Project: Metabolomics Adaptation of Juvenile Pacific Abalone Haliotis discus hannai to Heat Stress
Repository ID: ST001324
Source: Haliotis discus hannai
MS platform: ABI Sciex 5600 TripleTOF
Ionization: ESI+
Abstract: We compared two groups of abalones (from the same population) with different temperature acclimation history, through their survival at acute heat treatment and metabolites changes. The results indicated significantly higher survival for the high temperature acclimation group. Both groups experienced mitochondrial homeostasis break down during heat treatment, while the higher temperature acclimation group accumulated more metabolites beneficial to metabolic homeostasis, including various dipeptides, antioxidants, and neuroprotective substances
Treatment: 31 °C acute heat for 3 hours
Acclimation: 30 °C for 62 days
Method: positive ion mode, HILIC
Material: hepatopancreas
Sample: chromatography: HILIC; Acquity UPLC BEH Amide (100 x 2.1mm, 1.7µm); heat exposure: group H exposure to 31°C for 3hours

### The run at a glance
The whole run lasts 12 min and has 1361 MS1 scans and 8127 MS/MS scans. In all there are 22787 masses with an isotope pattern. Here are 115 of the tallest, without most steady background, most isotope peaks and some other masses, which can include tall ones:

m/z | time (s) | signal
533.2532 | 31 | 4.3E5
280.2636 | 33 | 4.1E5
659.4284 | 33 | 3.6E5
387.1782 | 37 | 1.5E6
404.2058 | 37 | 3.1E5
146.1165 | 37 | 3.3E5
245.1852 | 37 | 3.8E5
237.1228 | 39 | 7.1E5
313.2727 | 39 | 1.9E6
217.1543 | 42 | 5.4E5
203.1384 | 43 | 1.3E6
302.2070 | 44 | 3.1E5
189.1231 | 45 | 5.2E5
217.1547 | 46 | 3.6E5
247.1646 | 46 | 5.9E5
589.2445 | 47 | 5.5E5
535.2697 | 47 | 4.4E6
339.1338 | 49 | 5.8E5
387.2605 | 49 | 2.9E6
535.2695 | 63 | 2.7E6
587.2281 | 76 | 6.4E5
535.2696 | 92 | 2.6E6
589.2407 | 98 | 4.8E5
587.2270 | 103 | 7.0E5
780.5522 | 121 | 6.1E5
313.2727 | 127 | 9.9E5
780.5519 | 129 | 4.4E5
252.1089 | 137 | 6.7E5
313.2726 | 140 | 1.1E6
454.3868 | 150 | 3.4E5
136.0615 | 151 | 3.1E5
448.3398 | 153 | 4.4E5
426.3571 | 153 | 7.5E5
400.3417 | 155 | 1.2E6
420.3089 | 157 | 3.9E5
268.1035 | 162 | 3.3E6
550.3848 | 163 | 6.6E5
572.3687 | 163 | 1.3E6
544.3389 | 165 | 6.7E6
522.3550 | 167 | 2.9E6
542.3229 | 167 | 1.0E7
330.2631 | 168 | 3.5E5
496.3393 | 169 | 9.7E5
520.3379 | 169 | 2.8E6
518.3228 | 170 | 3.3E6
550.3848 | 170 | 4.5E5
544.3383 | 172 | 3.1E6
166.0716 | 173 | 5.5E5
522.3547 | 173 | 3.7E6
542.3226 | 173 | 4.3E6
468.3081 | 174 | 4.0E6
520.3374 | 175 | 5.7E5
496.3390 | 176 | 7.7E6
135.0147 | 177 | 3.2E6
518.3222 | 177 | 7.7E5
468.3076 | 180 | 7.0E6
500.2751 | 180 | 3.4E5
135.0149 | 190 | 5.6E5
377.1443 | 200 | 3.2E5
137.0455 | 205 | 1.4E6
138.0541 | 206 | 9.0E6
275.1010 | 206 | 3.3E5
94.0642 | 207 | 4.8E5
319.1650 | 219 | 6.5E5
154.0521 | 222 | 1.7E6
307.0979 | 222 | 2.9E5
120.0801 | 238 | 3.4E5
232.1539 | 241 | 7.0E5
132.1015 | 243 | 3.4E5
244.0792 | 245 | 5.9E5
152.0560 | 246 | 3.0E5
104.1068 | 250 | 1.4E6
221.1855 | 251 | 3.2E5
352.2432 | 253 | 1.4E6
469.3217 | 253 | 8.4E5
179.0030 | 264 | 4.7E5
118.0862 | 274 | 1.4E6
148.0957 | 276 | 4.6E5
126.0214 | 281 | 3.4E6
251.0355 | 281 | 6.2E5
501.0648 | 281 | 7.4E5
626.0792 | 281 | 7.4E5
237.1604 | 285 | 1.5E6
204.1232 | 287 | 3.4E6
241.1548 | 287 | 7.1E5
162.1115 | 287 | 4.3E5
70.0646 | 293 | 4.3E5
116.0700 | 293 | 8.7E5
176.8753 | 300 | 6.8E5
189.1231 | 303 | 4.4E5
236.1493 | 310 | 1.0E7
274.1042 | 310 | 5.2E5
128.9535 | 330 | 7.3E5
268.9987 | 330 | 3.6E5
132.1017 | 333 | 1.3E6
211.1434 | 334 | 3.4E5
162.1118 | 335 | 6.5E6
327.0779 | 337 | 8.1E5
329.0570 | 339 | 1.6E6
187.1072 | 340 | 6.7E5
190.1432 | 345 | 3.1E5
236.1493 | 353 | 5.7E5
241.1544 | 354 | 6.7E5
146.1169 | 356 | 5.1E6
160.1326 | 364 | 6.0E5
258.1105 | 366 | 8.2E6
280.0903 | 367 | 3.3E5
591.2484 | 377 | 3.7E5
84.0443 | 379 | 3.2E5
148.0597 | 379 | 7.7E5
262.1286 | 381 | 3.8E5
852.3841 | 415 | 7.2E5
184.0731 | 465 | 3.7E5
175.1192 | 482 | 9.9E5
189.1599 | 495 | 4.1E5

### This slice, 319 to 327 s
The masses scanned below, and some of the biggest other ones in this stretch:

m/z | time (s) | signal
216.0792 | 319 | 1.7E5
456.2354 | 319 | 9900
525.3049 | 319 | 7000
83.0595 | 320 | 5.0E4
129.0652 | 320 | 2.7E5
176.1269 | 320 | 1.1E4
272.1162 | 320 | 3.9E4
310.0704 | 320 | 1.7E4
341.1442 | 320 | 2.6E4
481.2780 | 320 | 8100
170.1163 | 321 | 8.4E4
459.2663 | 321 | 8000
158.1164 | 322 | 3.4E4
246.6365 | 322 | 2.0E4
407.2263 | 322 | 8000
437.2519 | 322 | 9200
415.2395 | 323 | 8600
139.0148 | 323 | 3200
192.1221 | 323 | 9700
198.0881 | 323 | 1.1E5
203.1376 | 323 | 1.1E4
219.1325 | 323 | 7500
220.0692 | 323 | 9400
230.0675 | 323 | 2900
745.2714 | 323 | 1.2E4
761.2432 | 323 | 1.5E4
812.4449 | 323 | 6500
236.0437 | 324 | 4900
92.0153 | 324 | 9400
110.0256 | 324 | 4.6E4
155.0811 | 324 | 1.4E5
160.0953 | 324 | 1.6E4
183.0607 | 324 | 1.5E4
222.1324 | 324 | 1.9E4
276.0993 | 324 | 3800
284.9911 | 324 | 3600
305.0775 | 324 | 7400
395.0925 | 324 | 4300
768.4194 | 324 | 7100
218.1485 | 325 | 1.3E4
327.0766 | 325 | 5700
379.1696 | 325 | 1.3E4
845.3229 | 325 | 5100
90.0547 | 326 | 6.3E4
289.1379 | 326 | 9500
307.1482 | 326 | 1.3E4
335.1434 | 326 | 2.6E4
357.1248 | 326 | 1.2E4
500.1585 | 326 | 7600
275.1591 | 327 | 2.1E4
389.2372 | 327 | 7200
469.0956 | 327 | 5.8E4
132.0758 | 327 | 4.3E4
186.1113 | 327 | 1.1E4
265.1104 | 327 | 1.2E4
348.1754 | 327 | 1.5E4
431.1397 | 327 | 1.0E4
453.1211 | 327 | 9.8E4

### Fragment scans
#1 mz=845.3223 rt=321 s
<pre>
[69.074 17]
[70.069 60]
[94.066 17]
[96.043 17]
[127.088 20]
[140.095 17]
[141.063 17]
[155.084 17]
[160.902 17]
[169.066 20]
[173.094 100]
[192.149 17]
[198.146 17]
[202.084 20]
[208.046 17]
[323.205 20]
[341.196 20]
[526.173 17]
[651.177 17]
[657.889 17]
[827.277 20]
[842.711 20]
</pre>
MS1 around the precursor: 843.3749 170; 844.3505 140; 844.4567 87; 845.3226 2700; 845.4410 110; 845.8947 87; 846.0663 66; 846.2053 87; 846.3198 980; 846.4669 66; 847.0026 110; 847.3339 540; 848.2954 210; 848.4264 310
Small ions: 94.066 C6H8N+.

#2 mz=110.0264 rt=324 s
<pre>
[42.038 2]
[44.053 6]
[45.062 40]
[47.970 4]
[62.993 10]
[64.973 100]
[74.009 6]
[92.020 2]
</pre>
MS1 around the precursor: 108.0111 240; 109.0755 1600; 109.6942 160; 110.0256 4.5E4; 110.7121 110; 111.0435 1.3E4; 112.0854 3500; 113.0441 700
Ion formula C2H8NO2S+; adduct and structure open. Much of the strong signal is not assigned to this ion.

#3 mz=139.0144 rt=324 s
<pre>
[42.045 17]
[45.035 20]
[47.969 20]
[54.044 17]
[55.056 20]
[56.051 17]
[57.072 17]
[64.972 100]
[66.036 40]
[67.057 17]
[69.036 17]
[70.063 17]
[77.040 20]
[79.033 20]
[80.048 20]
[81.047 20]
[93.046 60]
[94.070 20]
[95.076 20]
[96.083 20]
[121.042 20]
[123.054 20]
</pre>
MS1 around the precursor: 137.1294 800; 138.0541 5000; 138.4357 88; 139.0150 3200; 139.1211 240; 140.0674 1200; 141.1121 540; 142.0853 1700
Ion formula C3H8O4P+; adduct and structure open. May be an in-source fragment. Much of the strong signal is not assigned to this ion.

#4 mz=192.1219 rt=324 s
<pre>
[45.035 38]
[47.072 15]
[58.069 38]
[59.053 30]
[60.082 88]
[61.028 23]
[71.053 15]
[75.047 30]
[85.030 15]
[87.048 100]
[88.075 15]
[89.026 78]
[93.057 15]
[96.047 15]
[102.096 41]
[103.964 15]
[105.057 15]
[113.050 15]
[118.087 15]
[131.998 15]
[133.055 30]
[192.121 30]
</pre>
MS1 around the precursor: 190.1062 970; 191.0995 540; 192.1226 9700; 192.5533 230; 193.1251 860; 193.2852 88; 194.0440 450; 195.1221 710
Ion formula probably C8H18NO4+. This spectrum alone may not be enough to confirm it.

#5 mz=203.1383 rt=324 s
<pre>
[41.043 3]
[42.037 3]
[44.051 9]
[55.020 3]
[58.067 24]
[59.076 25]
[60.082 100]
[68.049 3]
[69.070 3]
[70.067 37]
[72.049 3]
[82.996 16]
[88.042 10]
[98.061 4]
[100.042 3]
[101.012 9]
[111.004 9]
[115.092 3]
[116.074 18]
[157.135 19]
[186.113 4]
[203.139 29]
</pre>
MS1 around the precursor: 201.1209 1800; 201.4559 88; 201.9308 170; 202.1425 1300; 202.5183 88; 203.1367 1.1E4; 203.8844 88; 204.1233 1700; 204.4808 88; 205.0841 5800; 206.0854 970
Likely formula C9H18N2O3 ([M+H]+, ion C9H19N2O3+). (p = 0.79).
Peak assignments: 44.051 C2H6N+ loss of C7H13NO3; 58.067 C3H8N+ loss of C6H11NO3; 60.082 C3H10N+ loss of C6H9NO3; 70.067 C4H8N+ loss of C5H11NO3; 98.061 C5H8NO+ loss of C4H11NO2; 157.135 C8H17N2O+ loss of CH2O2; 186.113 C9H16NO3+ loss of NH3; 203.139 precursor

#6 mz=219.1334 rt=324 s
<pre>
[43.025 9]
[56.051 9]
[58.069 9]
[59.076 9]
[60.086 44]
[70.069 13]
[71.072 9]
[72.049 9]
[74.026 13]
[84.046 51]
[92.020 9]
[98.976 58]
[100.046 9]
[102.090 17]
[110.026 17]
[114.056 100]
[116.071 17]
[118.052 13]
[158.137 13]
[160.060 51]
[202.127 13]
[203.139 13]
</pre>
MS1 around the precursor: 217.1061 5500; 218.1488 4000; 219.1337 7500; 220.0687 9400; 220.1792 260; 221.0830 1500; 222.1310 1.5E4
Ion formula probably C9H19N2O4+.

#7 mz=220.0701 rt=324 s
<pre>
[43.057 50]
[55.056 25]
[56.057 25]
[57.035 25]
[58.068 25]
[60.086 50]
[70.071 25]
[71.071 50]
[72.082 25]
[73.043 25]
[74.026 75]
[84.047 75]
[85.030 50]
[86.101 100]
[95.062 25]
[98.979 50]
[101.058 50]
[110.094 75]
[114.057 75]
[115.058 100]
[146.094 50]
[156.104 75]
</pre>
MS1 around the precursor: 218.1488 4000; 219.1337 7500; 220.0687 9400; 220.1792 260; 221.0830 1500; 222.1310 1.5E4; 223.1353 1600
Ion formula C6H16NNaO4P+; adduct and structure open. Another ion of the same compound would help confirm this. Much of the strong signal is not assigned to this ion.

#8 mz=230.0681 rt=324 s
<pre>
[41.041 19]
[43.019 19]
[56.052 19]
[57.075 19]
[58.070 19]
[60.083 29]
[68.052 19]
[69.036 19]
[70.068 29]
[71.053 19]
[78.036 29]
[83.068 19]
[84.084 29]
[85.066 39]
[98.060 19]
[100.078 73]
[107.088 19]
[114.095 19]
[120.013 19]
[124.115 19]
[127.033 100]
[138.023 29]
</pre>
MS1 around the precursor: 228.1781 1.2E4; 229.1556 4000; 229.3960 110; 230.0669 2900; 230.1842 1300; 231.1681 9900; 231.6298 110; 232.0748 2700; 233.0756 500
Ion formula probably C6H16NO6S+. This spectrum alone may not be enough to confirm it. Much of the strong signal is not assigned to this ion.

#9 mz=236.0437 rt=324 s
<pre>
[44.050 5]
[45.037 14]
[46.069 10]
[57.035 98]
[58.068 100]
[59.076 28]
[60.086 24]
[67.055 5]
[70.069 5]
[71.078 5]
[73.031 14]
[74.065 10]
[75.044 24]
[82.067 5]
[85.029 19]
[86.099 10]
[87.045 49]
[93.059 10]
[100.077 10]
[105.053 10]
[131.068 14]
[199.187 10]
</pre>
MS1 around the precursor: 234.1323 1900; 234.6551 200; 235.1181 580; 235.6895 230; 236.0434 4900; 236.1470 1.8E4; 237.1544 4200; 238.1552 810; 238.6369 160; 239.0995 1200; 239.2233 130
Ion formula probably C6H16KNO4P+. Another ion of the same compound would help confirm this. The spectrum may be mixed.

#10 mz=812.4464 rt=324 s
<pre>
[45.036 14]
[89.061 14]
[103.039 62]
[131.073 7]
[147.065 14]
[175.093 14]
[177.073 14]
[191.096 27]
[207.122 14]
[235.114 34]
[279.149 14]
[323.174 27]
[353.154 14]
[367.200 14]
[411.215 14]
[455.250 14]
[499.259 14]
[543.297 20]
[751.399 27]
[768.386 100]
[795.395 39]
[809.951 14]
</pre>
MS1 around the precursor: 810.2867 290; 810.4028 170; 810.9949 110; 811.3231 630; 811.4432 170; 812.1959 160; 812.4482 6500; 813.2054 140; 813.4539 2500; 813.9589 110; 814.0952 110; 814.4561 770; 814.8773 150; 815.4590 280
Small ions: 103.039 C4H7O3+, 89.061 C4H9O2+.

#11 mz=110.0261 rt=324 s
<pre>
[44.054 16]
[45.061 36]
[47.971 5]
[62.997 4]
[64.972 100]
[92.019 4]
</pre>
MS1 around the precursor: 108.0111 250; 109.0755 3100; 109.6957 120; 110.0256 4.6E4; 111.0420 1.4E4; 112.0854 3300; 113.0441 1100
Ion formula C2H8NO2S+; adduct and structure open. Much of the strong signal is not assigned to this ion.

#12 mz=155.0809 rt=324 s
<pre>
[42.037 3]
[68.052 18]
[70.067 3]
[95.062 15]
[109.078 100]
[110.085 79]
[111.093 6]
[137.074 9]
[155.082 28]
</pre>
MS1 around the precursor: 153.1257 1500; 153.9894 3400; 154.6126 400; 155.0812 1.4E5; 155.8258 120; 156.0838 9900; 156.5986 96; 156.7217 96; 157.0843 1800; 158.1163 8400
Ion formula C7H11N2O2+; adduct and structure open. (p = 1.00).
Peak assignments: 95.062 C5H7N2+ loss of C2H4O2; 109.078 C6H9N2+ loss of CH2O2; 111.093 C6H11N2+ loss of CO2; 155.082 precursor

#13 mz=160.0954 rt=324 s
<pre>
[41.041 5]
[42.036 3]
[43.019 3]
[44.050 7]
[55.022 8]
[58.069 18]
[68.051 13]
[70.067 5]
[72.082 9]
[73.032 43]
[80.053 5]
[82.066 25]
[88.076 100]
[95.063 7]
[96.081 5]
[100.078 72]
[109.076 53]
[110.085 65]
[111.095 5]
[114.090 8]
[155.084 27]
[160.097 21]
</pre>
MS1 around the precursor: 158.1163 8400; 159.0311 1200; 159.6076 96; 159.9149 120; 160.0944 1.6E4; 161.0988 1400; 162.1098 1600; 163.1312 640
Ion formula C7H14NO3+; adduct and structure open. A better scan would help confirm this. Much of the strong signal is not assigned to this ion.

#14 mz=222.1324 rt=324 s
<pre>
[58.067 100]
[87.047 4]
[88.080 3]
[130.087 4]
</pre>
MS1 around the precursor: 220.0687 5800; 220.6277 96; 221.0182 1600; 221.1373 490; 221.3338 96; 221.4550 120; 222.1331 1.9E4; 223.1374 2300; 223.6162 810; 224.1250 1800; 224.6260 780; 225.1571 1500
Ranked ion formulas (unconfirmed): C9H20NO5+, score 0.59. Assuming C9H20NO5+: peaks explained: 130.087 C6H12NO2+, 58.067 C3H8N+.

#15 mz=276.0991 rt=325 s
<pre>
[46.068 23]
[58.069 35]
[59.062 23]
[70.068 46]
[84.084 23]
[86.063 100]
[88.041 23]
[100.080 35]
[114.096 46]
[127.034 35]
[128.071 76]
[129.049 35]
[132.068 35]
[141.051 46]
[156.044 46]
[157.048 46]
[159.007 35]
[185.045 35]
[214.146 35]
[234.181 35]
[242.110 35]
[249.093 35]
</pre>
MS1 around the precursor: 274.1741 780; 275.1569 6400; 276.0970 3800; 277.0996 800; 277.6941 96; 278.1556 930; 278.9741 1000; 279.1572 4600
Losses from the precursor: HCN to 249.093. Small ions: 88.041 C3H6NO2+, 59.062 C2H7N2+.

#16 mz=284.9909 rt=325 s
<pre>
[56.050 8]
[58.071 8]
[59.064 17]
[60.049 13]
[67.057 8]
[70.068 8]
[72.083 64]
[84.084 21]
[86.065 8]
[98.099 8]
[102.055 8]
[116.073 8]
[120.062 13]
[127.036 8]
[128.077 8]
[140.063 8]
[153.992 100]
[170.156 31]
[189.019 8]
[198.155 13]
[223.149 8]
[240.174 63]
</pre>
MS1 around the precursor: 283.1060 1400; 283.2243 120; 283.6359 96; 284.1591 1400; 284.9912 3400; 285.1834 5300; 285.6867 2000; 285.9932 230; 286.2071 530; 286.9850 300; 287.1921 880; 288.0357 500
Small ions: 72.083 C4H10N+, 56.050 C3H6N+. The spectrum may be mixed.

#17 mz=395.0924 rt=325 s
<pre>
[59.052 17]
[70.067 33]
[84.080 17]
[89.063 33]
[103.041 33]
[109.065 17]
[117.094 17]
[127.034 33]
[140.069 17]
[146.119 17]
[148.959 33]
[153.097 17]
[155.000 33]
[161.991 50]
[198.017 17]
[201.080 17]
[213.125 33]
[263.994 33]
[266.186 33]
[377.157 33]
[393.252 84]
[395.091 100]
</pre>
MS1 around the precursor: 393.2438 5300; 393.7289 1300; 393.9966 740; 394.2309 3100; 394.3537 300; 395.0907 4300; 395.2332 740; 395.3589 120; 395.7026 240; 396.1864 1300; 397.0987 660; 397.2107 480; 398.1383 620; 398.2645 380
Small ions: 84.080 C5H10N+, 70.067 C4H8N+.

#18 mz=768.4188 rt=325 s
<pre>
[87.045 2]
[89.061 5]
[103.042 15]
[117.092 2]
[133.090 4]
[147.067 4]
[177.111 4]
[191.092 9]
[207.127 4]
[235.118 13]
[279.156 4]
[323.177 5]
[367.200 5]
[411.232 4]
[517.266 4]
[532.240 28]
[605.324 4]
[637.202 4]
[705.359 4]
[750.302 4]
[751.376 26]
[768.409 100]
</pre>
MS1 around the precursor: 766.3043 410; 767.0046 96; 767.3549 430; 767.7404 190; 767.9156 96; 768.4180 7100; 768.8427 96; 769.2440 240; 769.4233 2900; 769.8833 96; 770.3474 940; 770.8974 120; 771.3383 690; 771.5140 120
Small ions: 89.061 C4H9O2+, 87.045 C4H7O2+.

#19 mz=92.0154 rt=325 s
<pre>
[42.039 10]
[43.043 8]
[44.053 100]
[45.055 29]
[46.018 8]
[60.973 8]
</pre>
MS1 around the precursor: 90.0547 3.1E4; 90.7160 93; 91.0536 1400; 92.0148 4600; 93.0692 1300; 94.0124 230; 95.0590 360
Ion formula probably C2H6NOS+. Another ion of the same compound would help confirm this. Much of the strong signal is not assigned to this ion.

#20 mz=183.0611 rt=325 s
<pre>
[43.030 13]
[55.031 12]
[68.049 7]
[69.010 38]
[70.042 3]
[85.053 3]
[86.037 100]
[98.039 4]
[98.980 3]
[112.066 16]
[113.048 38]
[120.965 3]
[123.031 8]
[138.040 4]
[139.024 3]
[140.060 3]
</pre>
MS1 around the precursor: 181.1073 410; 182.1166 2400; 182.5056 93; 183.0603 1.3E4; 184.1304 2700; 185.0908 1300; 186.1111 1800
Likely formula C5H6N6O2 ([M+H]+, ion C5H7N6O2+). (p = 0.91).
Peak assignments: 69.010 C2HN2O+ loss of C3H6N4O; 123.031 C4H3N4O+ loss of CH4N2O

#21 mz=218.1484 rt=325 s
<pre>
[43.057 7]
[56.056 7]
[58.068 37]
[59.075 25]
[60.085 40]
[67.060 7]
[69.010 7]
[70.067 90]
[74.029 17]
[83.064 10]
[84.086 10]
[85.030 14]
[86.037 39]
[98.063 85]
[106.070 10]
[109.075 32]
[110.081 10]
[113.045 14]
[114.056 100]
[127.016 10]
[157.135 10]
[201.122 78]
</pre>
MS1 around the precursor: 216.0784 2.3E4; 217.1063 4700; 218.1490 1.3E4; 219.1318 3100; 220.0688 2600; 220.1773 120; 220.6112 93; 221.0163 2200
Ion formula C9H20N3O3+; adduct and structure open.

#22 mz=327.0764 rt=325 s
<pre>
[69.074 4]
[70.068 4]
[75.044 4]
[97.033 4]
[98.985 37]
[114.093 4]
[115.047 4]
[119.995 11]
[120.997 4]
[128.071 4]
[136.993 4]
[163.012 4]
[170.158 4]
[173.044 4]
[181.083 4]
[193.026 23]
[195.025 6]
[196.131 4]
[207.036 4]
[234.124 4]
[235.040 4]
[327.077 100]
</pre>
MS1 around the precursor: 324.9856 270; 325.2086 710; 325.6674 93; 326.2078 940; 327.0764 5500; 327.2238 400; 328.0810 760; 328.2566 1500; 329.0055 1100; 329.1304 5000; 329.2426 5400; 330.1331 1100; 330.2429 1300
Small ions: 114.093 C6H12NO+, 75.044 C3H7O2+.

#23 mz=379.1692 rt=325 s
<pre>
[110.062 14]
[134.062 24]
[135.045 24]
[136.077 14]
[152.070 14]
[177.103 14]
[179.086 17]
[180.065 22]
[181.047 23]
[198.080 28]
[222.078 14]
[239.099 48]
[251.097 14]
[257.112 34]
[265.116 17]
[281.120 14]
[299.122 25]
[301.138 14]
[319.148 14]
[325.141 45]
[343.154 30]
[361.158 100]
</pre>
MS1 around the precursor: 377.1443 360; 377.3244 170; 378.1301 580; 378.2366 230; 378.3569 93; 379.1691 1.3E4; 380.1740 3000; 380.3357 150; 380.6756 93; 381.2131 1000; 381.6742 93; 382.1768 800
Losses from the precursor: 2 H2O to 343.154, 3 H2O to 325.141.

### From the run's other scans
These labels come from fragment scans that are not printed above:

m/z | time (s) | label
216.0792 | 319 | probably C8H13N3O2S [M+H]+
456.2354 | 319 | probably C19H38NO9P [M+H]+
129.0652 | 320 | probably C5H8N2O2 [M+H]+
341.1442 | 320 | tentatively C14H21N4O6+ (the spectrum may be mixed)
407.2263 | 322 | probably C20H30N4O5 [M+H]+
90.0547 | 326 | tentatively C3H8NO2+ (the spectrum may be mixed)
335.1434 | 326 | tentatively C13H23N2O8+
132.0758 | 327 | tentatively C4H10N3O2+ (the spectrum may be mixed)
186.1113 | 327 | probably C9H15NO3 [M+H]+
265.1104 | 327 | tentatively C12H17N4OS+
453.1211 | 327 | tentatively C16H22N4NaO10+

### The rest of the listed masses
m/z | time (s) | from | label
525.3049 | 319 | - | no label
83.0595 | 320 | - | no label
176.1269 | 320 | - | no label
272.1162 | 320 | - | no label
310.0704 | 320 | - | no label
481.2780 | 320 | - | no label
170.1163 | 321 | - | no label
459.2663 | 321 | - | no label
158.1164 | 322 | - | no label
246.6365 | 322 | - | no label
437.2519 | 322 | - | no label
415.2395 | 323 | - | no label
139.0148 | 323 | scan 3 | probably C3H8O4P+ (the spectrum may be mixed)
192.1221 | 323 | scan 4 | tentatively C8H18NO4+
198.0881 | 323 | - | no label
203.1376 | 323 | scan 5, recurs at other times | probably C9H18N2O3 [M+H]+ (perhaps background, or a peak's tail)
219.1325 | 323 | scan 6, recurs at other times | tentatively C9H19N2O4+ (perhaps background, or a peak's tail)
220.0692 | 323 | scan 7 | probably C6H16NNaO4P+ (the spectrum may be mixed)
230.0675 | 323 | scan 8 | tentatively C6H16NO6S+ (the spectrum may be mixed)
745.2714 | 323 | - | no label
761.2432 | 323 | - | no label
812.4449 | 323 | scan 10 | no label
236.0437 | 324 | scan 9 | tentatively C6H16KNO4P+ (the spectrum may be mixed)
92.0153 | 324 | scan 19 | tentatively C2H6NOS+ (the spectrum may be mixed)
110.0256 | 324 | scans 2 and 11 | probably C2H8NO2S+ (the spectrum may be mixed)
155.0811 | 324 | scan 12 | C7H11N2O2+
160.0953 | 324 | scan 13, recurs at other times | probably C7H14NO3+ (the spectrum may be mixed) (perhaps background, or a peak's tail)
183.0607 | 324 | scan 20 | probably C5H6N6O2 [M+H]+
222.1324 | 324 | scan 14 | no label
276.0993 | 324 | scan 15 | no label
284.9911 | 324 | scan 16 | no label
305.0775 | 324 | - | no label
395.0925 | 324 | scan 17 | no label
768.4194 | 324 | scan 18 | no label
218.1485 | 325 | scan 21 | probably C9H20N3O3+
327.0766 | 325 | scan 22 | no label
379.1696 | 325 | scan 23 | no label
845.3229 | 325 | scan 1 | no label
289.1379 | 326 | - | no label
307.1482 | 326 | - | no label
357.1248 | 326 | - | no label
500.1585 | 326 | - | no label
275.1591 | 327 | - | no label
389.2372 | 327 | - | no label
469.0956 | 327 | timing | probably [M+K]+ of the molecule that gives 453.1211 (tentatively C16H22N4O10)
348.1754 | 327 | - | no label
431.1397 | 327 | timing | probably [M+H]+ of the molecule that gives 453.1211 (tentatively C16H22N4O10)

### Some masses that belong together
- At 327 s, 3 masses probably come from one molecule, C16H22N4O10: 453.1211 [M+Na]+, 431.1397 [M+H]+ and 469.0956 [M+K]+.